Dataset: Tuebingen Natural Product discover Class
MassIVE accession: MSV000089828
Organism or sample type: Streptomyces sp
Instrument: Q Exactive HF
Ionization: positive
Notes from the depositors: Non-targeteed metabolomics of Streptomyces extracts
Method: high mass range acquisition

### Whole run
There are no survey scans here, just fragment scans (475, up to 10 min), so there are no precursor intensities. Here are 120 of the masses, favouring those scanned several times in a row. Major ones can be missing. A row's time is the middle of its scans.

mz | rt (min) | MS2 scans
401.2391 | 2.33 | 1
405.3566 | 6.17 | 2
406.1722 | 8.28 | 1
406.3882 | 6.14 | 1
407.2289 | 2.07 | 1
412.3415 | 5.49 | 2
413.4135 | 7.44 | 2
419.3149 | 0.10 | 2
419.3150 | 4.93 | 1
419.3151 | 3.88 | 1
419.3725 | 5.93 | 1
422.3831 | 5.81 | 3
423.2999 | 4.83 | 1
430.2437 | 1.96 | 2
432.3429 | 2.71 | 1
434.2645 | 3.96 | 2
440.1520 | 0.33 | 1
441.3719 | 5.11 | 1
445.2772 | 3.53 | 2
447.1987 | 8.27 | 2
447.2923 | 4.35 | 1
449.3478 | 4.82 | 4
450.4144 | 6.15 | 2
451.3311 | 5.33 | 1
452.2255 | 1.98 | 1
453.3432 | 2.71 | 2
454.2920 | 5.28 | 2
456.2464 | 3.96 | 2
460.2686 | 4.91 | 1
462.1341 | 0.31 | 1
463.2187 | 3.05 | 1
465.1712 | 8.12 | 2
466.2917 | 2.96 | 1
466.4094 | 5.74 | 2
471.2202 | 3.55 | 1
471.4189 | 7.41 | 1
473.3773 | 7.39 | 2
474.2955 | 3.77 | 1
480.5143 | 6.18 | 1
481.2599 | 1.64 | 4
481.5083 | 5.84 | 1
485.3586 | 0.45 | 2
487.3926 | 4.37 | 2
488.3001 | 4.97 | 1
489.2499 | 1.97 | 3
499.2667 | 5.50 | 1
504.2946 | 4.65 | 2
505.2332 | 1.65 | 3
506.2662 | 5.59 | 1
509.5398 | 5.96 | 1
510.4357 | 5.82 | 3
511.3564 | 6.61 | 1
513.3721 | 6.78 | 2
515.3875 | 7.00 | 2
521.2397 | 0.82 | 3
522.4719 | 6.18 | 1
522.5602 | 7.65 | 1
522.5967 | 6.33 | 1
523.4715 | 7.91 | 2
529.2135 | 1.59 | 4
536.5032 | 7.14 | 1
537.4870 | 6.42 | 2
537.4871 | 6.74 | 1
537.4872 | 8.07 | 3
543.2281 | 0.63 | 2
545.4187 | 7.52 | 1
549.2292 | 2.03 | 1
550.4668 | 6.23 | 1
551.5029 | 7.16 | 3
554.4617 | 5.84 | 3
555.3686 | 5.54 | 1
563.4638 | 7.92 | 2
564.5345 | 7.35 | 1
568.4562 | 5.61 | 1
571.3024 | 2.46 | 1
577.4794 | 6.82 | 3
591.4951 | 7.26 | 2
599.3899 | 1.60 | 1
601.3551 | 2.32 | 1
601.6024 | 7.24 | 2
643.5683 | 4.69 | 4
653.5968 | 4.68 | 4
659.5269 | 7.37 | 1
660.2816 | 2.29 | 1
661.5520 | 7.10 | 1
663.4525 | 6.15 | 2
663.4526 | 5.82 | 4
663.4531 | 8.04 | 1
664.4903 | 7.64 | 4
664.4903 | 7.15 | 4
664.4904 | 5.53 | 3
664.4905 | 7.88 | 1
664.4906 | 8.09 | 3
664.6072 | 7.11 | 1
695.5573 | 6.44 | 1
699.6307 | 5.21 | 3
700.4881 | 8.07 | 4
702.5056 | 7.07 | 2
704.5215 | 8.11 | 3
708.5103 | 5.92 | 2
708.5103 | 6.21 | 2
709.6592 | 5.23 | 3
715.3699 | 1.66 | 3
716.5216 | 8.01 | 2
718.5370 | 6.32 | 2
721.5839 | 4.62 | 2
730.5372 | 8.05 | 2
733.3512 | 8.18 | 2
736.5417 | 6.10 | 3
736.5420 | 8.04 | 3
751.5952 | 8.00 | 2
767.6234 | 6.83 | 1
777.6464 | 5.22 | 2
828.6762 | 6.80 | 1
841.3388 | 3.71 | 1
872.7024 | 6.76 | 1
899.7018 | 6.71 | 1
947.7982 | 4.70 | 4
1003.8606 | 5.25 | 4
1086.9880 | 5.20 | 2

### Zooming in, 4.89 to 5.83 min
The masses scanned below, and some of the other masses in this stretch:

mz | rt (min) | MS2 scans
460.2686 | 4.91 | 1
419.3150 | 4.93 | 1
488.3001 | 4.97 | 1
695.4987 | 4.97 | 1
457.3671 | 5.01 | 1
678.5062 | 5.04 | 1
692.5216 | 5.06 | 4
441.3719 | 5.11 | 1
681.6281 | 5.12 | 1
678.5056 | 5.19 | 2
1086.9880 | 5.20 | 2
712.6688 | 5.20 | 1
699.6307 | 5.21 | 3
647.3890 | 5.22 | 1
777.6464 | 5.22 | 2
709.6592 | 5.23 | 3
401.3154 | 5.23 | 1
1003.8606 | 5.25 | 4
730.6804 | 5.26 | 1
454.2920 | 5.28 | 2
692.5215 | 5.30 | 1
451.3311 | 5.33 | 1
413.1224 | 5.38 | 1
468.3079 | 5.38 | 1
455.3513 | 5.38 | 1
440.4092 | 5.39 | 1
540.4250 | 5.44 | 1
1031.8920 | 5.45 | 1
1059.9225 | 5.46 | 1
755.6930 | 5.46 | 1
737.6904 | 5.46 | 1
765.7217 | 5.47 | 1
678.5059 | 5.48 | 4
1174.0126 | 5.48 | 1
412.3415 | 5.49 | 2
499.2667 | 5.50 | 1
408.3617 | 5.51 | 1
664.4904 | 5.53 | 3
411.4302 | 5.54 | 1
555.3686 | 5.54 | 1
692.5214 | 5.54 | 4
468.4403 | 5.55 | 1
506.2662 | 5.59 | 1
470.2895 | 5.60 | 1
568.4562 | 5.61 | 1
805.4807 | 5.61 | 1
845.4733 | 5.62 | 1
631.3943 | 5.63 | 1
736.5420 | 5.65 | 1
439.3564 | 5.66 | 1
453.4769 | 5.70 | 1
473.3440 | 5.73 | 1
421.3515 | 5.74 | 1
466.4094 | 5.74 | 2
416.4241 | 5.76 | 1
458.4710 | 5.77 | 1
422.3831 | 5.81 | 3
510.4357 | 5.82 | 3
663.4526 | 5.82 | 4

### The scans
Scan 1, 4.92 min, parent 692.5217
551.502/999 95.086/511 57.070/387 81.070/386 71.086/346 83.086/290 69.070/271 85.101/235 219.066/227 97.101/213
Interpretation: [M+H]+ of PE 32:0, C37H74NO8P (rule-based lipid annotation). Sum composition; the individual chains are not resolved.
Peaks:
- 57.070: C4H9+
- 69.070: C5H9+
- 71.086: C5H11+
- 81.070: C6H9+
- 83.086: C6H11+
- 85.101: C6H13+
- 95.086: C7H11+
- 97.101: C7H13+
- 219.066: C12H11O4+

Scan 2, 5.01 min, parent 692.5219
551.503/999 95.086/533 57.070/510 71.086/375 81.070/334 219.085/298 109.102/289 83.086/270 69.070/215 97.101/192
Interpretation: Level 3: PE 32:0 | C37H74NO8P | [M+H]+.
Peaks:
- 57.070: C4H9+
- 69.070: C5H9+
- 71.086: C5H11+
- 81.070: C6H9+
- 83.086: C6H11+
- 95.086: C7H11+
- 97.101: C7H13+
- 109.102: C8H13+
- 551.503: C35H67O4+

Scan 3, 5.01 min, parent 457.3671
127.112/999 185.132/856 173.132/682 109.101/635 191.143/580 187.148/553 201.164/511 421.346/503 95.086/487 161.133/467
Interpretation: Ion formula C30H49O3+; adduct and structure open.
Peaks:
- 95.086: C7H11+
- 109.101: C8H13+
- 127.112: C8H15O+
- 161.133: C12H17+
- 173.132: C13H17+
- 185.132: C14H17+
- 187.148: C14H19+
- 191.143: C13H19O+
- 201.164: C15H21+
- 421.346: C30H45O+ (2 H2O lost)

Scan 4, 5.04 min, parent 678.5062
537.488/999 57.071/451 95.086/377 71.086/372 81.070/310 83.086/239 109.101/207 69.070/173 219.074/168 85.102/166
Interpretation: Lipid: PE 31:0 (C36H72NO8P, [M+H]+). Only the total of carbons and double bonds is known.
Peaks:
- 57.071: C4H9+
- 69.070: C5H9+
- 71.086: C5H11+
- 81.070: C6H9+
- 83.086: C6H11+
- 85.102: C6H13+
- 95.086: C7H11+
- 109.101: C8H13+
- 537.488: C34H65O4+

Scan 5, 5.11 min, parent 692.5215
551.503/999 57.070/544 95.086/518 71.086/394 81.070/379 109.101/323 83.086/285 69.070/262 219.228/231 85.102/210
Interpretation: phosphatidylethanolamine; PE 32:0; C37H74NO8P; [M+H]+. Sum composition; the individual chains are not resolved.
Peaks:
- 57.070: C4H9+
- 69.070: C5H9+
- 71.086: C5H11+
- 81.070: C6H9+
- 83.086: C6H11+
- 85.102: C6H13+
- 95.086: C7H11+
- 109.101: C8H13+
- 551.503: C35H67O4+

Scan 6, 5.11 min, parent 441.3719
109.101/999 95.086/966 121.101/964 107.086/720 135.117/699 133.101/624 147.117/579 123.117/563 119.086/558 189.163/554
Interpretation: Ion formula C30H49O2+; adduct and structure open. Class: Prenol lipids.
Peaks:
- 95.086: C7H11+
- 107.086: C8H11+
- 109.101: C8H13+
- 119.086: C9H11+
- 121.101: C9H13+
- 123.117: C9H15+
- 133.101: C10H13+
- 135.117: C10H15+
- 147.117: C11H15+
- 189.163: C14H21+

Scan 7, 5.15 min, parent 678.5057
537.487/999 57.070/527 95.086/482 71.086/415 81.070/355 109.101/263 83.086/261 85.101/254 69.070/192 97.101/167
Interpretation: PE 31:0, C36H72NO8P, [M+H]+; phosphatidylethanolamine by its class-specific fragments.
Peaks:
- 57.070: C4H9+
- 69.070: C5H9+
- 71.086: C5H11+
- 81.070: C6H9+
- 83.086: C6H11+
- 85.101: C6H13+
- 95.086: C7H11+
- 97.101: C7H13+
- 109.101: C8H13+
- 537.487: C34H65O4+

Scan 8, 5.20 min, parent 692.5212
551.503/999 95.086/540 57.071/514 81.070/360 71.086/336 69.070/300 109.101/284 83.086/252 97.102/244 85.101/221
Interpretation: Lipid: PE 32:0 (C37H74NO8P, [M+H]+).
Peaks:
- 57.071: C4H9+
- 69.070: C5H9+
- 71.086: C5H11+
- 81.070: C6H9+
- 83.086: C6H11+
- 85.101: C6H13+
- 95.086: C7H11+
- 97.102: C7H13+
- 109.101: C8H13+
- 551.503: C35H67O4+

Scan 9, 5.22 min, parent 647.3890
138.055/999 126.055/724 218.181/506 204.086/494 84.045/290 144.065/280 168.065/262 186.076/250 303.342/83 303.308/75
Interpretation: Ion formula probably C35H55N2O9+.
Peaks:
- 84.045: C4H6NO+
- 126.055: C6H8NO2+
- 138.055: C7H8NO2+
- 144.065: C6H10NO3+
- 168.065: C8H10NO3+
- 186.076: C8H12NO4+
- 204.086: C8H14NO5+

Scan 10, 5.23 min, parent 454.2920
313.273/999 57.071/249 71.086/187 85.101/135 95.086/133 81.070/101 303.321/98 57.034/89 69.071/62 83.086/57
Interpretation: Fragments are those of a lysophosphatidylethanolamine. Mass fits LPE 16:0, C21H44NO7P, as [M+H]+.
Peaks:
- 57.034: C3H5O+
- 57.071: C4H9+
- 69.071: C5H9+
- 71.086: C5H11+
- 81.070: C6H9+
- 83.086: C6H11+
- 85.101: C6H13+
- 95.086: C7H11+

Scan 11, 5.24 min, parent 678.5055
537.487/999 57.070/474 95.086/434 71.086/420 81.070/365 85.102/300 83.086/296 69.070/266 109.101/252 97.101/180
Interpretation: Level 3: PE 31:0 | C36H72NO8P | [M+H]+. Sum composition; the individual chains are not resolved.
Peaks:
- 57.070: C4H9+
- 69.070: C5H9+
- 71.086: C5H11+
- 81.070: C6H9+
- 83.086: C6H11+
- 85.102: C6H13+
- 95.086: C7H11+
- 97.101: C7H13+
- 109.101: C8H13+
- 537.487: C34H65O4+

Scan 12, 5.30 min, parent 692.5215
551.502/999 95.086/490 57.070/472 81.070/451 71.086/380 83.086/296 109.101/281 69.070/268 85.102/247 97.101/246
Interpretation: PE 32:0, C37H74NO8P, [M+H]+; phosphatidylethanolamine by its class-specific fragments.
Peaks:
- 57.070: C4H9+
- 69.070: C5H9+
- 71.086: C5H11+
- 81.070: C6H9+
- 83.086: C6H11+
- 85.102: C6H13+
- 95.086: C7H11+
- 97.101: C7H13+
- 109.101: C8H13+

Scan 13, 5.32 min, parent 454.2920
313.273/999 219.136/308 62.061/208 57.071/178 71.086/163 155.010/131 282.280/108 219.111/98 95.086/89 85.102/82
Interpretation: Fragments are those of a lysophosphatidylethanolamine. Mass fits LPE 16:0, C21H44NO7P, as [M+H]+.
Peaks:
- 57.071: C4H9+
- 62.061: C2H8NO+
- 71.086: C5H11+
- 85.102: C6H13+
- 95.086: C7H11+
- 155.010: C3H8O5P+
- 282.280: C18H36NO+
- 313.273: C19H37O3+

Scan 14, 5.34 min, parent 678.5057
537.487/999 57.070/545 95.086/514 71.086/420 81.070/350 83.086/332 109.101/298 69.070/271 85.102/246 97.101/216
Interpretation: Level 3: PE 31:0 | C36H72NO8P | [M+H]+. Sum composition; the individual chains are not resolved.
Peaks:
- 57.070: C4H9+
- 69.070: C5H9+
- 71.086: C5H11+
- 81.070: C6H9+
- 83.086: C6H11+
- 85.102: C6H13+
- 95.086: C7H11+
- 97.101: C7H13+
- 109.101: C8H13+

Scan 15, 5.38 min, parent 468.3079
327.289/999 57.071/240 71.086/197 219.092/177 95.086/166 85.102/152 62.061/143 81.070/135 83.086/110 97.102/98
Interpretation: LPE 17:0, C22H46NO7P, [M+H]+; lysophosphatidylethanolamine by its class-specific fragments. The spectrum gives chain length, not branching or attachment site.
Peaks:
- 57.071: C4H9+
- 62.061: C2H8NO+
- 71.086: C5H11+
- 81.070: C6H9+
- 83.086: C6H11+
- 85.102: C6H13+
- 95.086: C7H11+
- 97.102: C7H13+

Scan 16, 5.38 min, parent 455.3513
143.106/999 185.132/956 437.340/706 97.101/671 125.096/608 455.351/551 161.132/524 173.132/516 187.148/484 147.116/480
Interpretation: Ion formula C30H47O3+; adduct and structure open.
Peaks:
- 97.101: C7H13+
- 125.096: C8H13O+
- 143.106: C8H15O2+
- 147.116: C11H15+
- 161.132: C12H17+
- 173.132: C13H17+
- 185.132: C14H17+
- 187.148: C14H19+
- 455.351: C30H47O3+ precursor

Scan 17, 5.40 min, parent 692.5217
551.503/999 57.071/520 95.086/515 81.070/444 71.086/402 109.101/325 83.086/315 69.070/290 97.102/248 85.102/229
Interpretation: PE 32:0, C37H74NO8P, [M+H]+; phosphatidylethanolamine by its class-specific fragments.
Peaks:
- 57.071: C4H9+
- 69.070: C5H9+
- 71.086: C5H11+
- 81.070: C6H9+
- 83.086: C6H11+
- 85.102: C6H13+
- 95.086: C7H11+
- 97.102: C7H13+
- 109.101: C8H13+
- 551.503: C35H67O4+

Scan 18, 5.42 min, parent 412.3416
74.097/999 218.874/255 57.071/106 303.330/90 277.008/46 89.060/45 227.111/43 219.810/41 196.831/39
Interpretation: Ion formula C24H46NO4+; adduct and structure open. A better scan would help confirm this.
Peaks:
- 57.071: C4H9+
- 74.097: C4H12N+

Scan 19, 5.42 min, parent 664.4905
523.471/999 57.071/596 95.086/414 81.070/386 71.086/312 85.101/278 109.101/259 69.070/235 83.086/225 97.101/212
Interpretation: PE 30:0, C35H70NO8P, [M+H]+; phosphatidylethanolamine by its class-specific fragments. Only the total of carbons and double bonds is known.
Peaks:
- 57.071: C4H9+
- 69.070: C5H9+
- 71.086: C5H11+
- 81.070: C6H9+
- 83.086: C6H11+
- 85.101: C6H13+
- 95.086: C7H11+
- 97.101: C7H13+
- 109.101: C8H13+

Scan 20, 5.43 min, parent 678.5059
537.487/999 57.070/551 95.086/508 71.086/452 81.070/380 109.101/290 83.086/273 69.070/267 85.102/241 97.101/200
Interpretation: Level 3: PE 31:0 | C36H72NO8P | [M+H]+. Only the total of carbons and double bonds is known.
Peaks:
- 57.070: C4H9+
- 69.070: C5H9+
- 71.086: C5H11+
- 81.070: C6H9+
- 83.086: C6H11+
- 85.102: C6H13+
- 95.086: C7H11+
- 97.101: C7H13+
- 109.101: C8H13+
- 537.487: C34H65O4+

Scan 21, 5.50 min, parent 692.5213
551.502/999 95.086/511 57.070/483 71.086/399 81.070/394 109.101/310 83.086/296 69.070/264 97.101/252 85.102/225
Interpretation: Level 3: PE 32:0 | C37H74NO8P | [M+H]+.
Peaks:
- 57.070: C4H9+
- 69.070: C5H9+
- 71.086: C5H11+
- 81.070: C6H9+
- 83.086: C6H11+
- 85.102: C6H13+
- 95.086: C7H11+
- 97.101: C7H13+
- 109.101: C8H13+

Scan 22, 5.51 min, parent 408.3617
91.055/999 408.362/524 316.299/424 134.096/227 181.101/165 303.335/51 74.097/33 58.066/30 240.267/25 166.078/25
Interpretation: Likely formula C29H46N ([M]+, ion C29H46N+).
Peaks:
- 91.055: C7H7+
- 134.096: C9H12N+
- 181.101: C14H13+
- 408.362: C29H46N+ precursor
Possible structures for C29H46N [M]+ (probability):
- CCCCCCCCCCCCCC[N+](C)(Cc1ccccc1)Cc1ccccc1 (in silico): 0.17
- something else: 0.83

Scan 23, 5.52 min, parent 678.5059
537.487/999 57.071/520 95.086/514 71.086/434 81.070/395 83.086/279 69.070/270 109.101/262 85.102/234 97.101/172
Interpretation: PE 31:0, C36H72NO8P, [M+H]+; phosphatidylethanolamine by its class-specific fragments.
Peaks:
- 57.071: C4H9+
- 69.070: C5H9+
- 71.086: C5H11+
- 81.070: C6H9+
- 83.086: C6H11+
- 85.102: C6H13+
- 95.086: C7H11+
- 97.101: C7H13+
- 109.101: C8H13+

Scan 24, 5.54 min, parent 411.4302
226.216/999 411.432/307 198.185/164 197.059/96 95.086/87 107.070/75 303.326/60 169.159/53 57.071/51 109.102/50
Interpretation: Ion formula C26H55N2O+; adduct and structure open. Class: Fatty Acyls.
Peaks:
- 57.071: C4H9+
- 95.086: C7H11+
- 109.102: C8H13+
- 169.159: C11H21O+
- 198.185: C12H24NO+
- 226.216: C14H28NO+
- 411.432: C26H55N2O+ precursor

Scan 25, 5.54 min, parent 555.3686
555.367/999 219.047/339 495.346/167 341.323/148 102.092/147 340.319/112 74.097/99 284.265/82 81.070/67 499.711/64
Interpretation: Fragments with one fitting formula: 102.092 C5H12NO+, 81.070 C6H9+, 74.097 C4H12N+.

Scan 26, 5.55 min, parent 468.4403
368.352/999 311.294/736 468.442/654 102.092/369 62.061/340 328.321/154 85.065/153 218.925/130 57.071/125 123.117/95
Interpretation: Likely CCCCCCCCCCCCCCCCCC(=O)OCCN1C(C)(C)CC(O)CC1(C)C or a close isomer (C29H57NO3, [M+H]+). Class: Fatty Acyls.
Peaks:
- 57.071: C4H9+
- 62.061: C2H8NO+
- 85.065: C5H9O+
- 102.092: C5H12NO+
- 123.117: C9H15+
- 311.294: C20H39O2+
- 328.321: C20H42NO2+
- 368.352: C23H46NO2+
- 468.442: C29H58NO3+ precursor

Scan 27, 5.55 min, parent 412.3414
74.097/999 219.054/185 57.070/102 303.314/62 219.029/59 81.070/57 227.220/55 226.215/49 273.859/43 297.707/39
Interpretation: Ion formula C24H46NO4+; adduct and structure open.
Peaks:
- 57.070: C4H9+
- 74.097: C4H12N+
- 81.070: C6H9+

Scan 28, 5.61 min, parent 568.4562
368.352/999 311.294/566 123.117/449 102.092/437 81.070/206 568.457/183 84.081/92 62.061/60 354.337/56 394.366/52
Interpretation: Likely formula C33H61NO6 ([M+H]+, ion C33H62NO6+). Class: Fatty Acyls.
Peaks:
- 62.061: C2H8NO+
- 81.070: C6H9+
- 84.081: C5H10N+
- 102.092: C5H12NO+
- 123.117: C9H15+
- 354.337: C22H44NO2+
- 368.352: C23H46NO2+
- 568.457: C33H62NO6+ precursor
Possible structures for C33H61NO6 [M+H]+ (probability):
- CCCCCCCCCCCCCCCCCC(=O)OCCN1C(C)(C)CC(OC(=O)CCC(=O)O)CC1(C)C (in silico): 0.22
- something else: 0.78

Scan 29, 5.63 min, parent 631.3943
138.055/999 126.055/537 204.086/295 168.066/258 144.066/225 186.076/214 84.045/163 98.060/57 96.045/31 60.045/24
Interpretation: Ranked ion formulas (unconfirmed): C35H55N2O8+, score 0.48. Fragments with one fitting formula: 168.066 C8H10NO3+, 144.066 C6H10NO3+, 138.055 C7H8NO2+, 126.055 C6H8NO2+, 98.060 C5H8NO+, 84.045 C4H6NO+.

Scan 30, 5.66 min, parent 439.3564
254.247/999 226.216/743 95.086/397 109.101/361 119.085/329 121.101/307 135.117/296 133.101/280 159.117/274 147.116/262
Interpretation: Ion formula C30H47O2+; adduct and structure open.
Peaks:
- 95.086: C7H11+
- 109.101: C8H13+
- 119.085: C9H11+
- 121.101: C9H13+
- 133.101: C10H13+
- 135.117: C10H15+
- 147.116: C11H15+
- 159.117: C12H15+

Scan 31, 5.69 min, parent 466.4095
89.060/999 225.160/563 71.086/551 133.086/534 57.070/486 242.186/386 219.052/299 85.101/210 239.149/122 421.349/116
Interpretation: Tentatively CCCCCCCCCCCCCCCOCCOCCOCCOCCOCCO or a related isomer (C25H52O6, [M+NH4]+).
Peaks:
- 57.070: C4H9+
- 71.086: C5H11+
- 85.101: C6H13+
- 239.149: C10H23O6+

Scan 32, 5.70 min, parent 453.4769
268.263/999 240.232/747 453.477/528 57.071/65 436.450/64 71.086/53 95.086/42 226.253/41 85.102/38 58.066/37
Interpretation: Likely formula C29H60N2O ([M+H]+, ion C29H61N2O+). Class: Fatty Acyls.
Peaks:
- 57.071: C4H9+
- 71.086: C5H11+
- 95.086: C7H11+
- 226.253: C15H32N+
- 240.232: C15H30NO+
- 268.263: C17H34NO+
- 453.477: C29H61N2O+ precursor

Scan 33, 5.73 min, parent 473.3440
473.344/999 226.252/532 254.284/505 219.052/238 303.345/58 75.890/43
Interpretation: Ion formula C24H50NaO7+; adduct and structure open. This ion alone may not settle the call. Some main peaks are unassigned, so the spectrum may be mixed.

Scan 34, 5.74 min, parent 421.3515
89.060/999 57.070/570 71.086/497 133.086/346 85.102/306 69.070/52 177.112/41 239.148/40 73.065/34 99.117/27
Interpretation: Likely formula C23H48O6 ([M+H]+, ion C23H49O6+). Class: Organooxygen compounds.
Peaks:
- 57.070: C4H9+
- 69.070: C5H9+
- 71.086: C5H11+
- 85.102: C6H13+
- 239.148: C10H23O6+
Possible structures for C23H48O6 [M+H]+ (probability):
- 2-[2-[2-[2-(2-tridecoxyethoxy)ethoxy]ethoxy]ethoxy]ethanol, CCCCCCCCCCCCCOCCOCCOCCOCCOCCO: 0.48
- something else: 0.52

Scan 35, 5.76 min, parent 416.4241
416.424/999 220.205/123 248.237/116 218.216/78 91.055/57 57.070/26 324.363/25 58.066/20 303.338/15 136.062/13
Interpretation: Likely formula C29H54N ([M]+, ion C29H54N+).
Peaks:
- 57.070: C4H9+
- 58.066: C3H8N+
- 91.055: C7H7+
- 220.205: C15H26N+
- 248.237: C17H30N+
- 324.363: C22H46N+ (C7H8 lost)
- 416.424: C29H54N+ precursor
Possible structures for C29H54N [M]+ (probability):
- 4-decyl-1-tetradecylpyridin-1-ium, CCCCCCCCCCCCCC[n+]1ccc(CCCCCCCCCC)cc1: 0.24
- 3-decyl-1-tetradecylpyridin-1-ium, CCCCCCCCCCCCCC[n+]1cccc(CCCCCCCCCC)c1: 0.12
- 1,4-didodecylpyridin-1-ium, CCCCCCCCCCCCc1cc[n+](CCCCCCCCCCCC)cc1: 0.04
- CCCCCCCCCCCCCC[N+](C)(C)CCCCCCCc1ccccc1 (in silico): 0.03
- CCCCCCCCCCCC[N+](C)(C)CCCCCCCCCc1ccccc1 (in silico): 0.03
- something else: 0.54

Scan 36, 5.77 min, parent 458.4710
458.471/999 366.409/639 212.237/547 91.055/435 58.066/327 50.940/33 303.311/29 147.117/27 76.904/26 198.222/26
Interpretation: Ion formula C32H60N+; adduct and structure open.
Peaks:
- 58.066: C3H8N+
- 91.055: C7H7+
- 147.117: C11H15+
- 198.222: C13H28N+
- 212.237: C14H30N+
- 458.471: C32H60N+ precursor

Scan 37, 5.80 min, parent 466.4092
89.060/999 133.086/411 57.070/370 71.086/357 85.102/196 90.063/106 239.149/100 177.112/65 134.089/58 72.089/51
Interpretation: Tentatively CCCCCCCCCCCCCCCOCCOCCOCCOCCOCCO or a related isomer (C25H52O6, [M+NH4]+). Class: Organooxygen compounds.
Peaks:
- 57.070: C4H9+
- 71.086: C5H11+
- 85.102: C6H13+
- 239.149: C10H23O6+

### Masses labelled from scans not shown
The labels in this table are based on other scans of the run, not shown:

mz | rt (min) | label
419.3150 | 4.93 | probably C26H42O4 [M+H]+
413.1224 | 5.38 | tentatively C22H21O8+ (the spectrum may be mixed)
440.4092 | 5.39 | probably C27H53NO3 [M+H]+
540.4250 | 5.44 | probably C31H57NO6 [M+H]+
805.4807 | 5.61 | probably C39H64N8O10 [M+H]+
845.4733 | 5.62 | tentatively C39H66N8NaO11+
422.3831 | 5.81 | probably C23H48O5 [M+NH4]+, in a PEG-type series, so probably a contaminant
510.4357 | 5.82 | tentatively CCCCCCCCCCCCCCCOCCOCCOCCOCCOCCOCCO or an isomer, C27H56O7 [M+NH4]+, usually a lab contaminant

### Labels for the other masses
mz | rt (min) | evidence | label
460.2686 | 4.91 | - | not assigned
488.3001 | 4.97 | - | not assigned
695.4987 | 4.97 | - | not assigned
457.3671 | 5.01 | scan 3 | C30H49O3+
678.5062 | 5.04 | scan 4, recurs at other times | PE 31:0, C36H72NO8P [M+H]+ (perhaps background, or a peak's tail)
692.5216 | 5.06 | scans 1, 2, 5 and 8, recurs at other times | PE 32:0, C37H74NO8P [M+H]+ (perhaps background, or a peak's tail)
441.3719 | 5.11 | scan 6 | C30H49O2+
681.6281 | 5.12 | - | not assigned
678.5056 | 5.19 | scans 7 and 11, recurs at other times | PE 31:0, C36H72NO8P [M+H]+ (perhaps background, or a peak's tail)
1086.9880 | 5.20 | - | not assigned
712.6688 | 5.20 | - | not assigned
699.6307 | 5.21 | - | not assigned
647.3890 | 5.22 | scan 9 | tentatively C35H55N2O9+
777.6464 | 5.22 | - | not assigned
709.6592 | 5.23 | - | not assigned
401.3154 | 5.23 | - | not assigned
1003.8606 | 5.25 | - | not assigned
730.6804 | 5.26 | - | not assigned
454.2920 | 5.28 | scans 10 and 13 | LPE 16:0, C21H44NO7P [M+H]+
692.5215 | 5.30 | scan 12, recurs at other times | PE 32:0, C37H74NO8P [M+H]+ (perhaps background, or a peak's tail)
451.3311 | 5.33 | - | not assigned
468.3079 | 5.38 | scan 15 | LPE 17:0, C22H46NO7P [M+H]+
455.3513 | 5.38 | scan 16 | C30H47O3+
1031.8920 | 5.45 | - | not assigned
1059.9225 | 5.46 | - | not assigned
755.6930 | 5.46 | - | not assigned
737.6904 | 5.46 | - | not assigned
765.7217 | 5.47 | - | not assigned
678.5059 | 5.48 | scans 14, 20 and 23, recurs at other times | PE 31:0, C36H72NO8P [M+H]+ (perhaps background, or a peak's tail)
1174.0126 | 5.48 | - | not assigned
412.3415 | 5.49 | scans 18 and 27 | probably C24H46NO4+
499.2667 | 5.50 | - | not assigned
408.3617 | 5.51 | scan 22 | probably C29H46N [M]+
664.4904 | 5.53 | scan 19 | PE 30:0, C35H70NO8P [M+H]+
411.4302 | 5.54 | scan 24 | C26H55N2O+
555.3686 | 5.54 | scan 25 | not assigned
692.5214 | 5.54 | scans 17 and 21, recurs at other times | PE 32:0, C37H74NO8P [M+H]+ (perhaps background, or a peak's tail)
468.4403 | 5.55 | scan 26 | likely CCCCCCCCCCCCCCCCCC(=O)OCCN1C(C)(C)CC(O)CC1(C)C or an isomer, C29H57NO3 [M+H]+, usually a lab contaminant
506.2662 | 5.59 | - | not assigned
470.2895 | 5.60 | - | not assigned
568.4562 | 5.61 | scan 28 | probably C33H61NO6 [M+H]+
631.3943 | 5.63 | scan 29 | not assigned
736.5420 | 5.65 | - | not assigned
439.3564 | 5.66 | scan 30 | C30H47O2+
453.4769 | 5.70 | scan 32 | probably C29H60N2O [M+H]+
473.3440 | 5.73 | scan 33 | probably C24H50NaO7+ (the spectrum may be mixed)
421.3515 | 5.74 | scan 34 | probably C23H48O6 [M+H]+
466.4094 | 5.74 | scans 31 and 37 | tentatively CCCCCCCCCCCCCCCOCCOCCOCCOCCOCCO or an isomer, C25H52O6 [M+NH4]+, usually a lab contaminant
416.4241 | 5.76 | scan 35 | probably C29H54N [M]+
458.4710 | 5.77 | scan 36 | C32H60N+
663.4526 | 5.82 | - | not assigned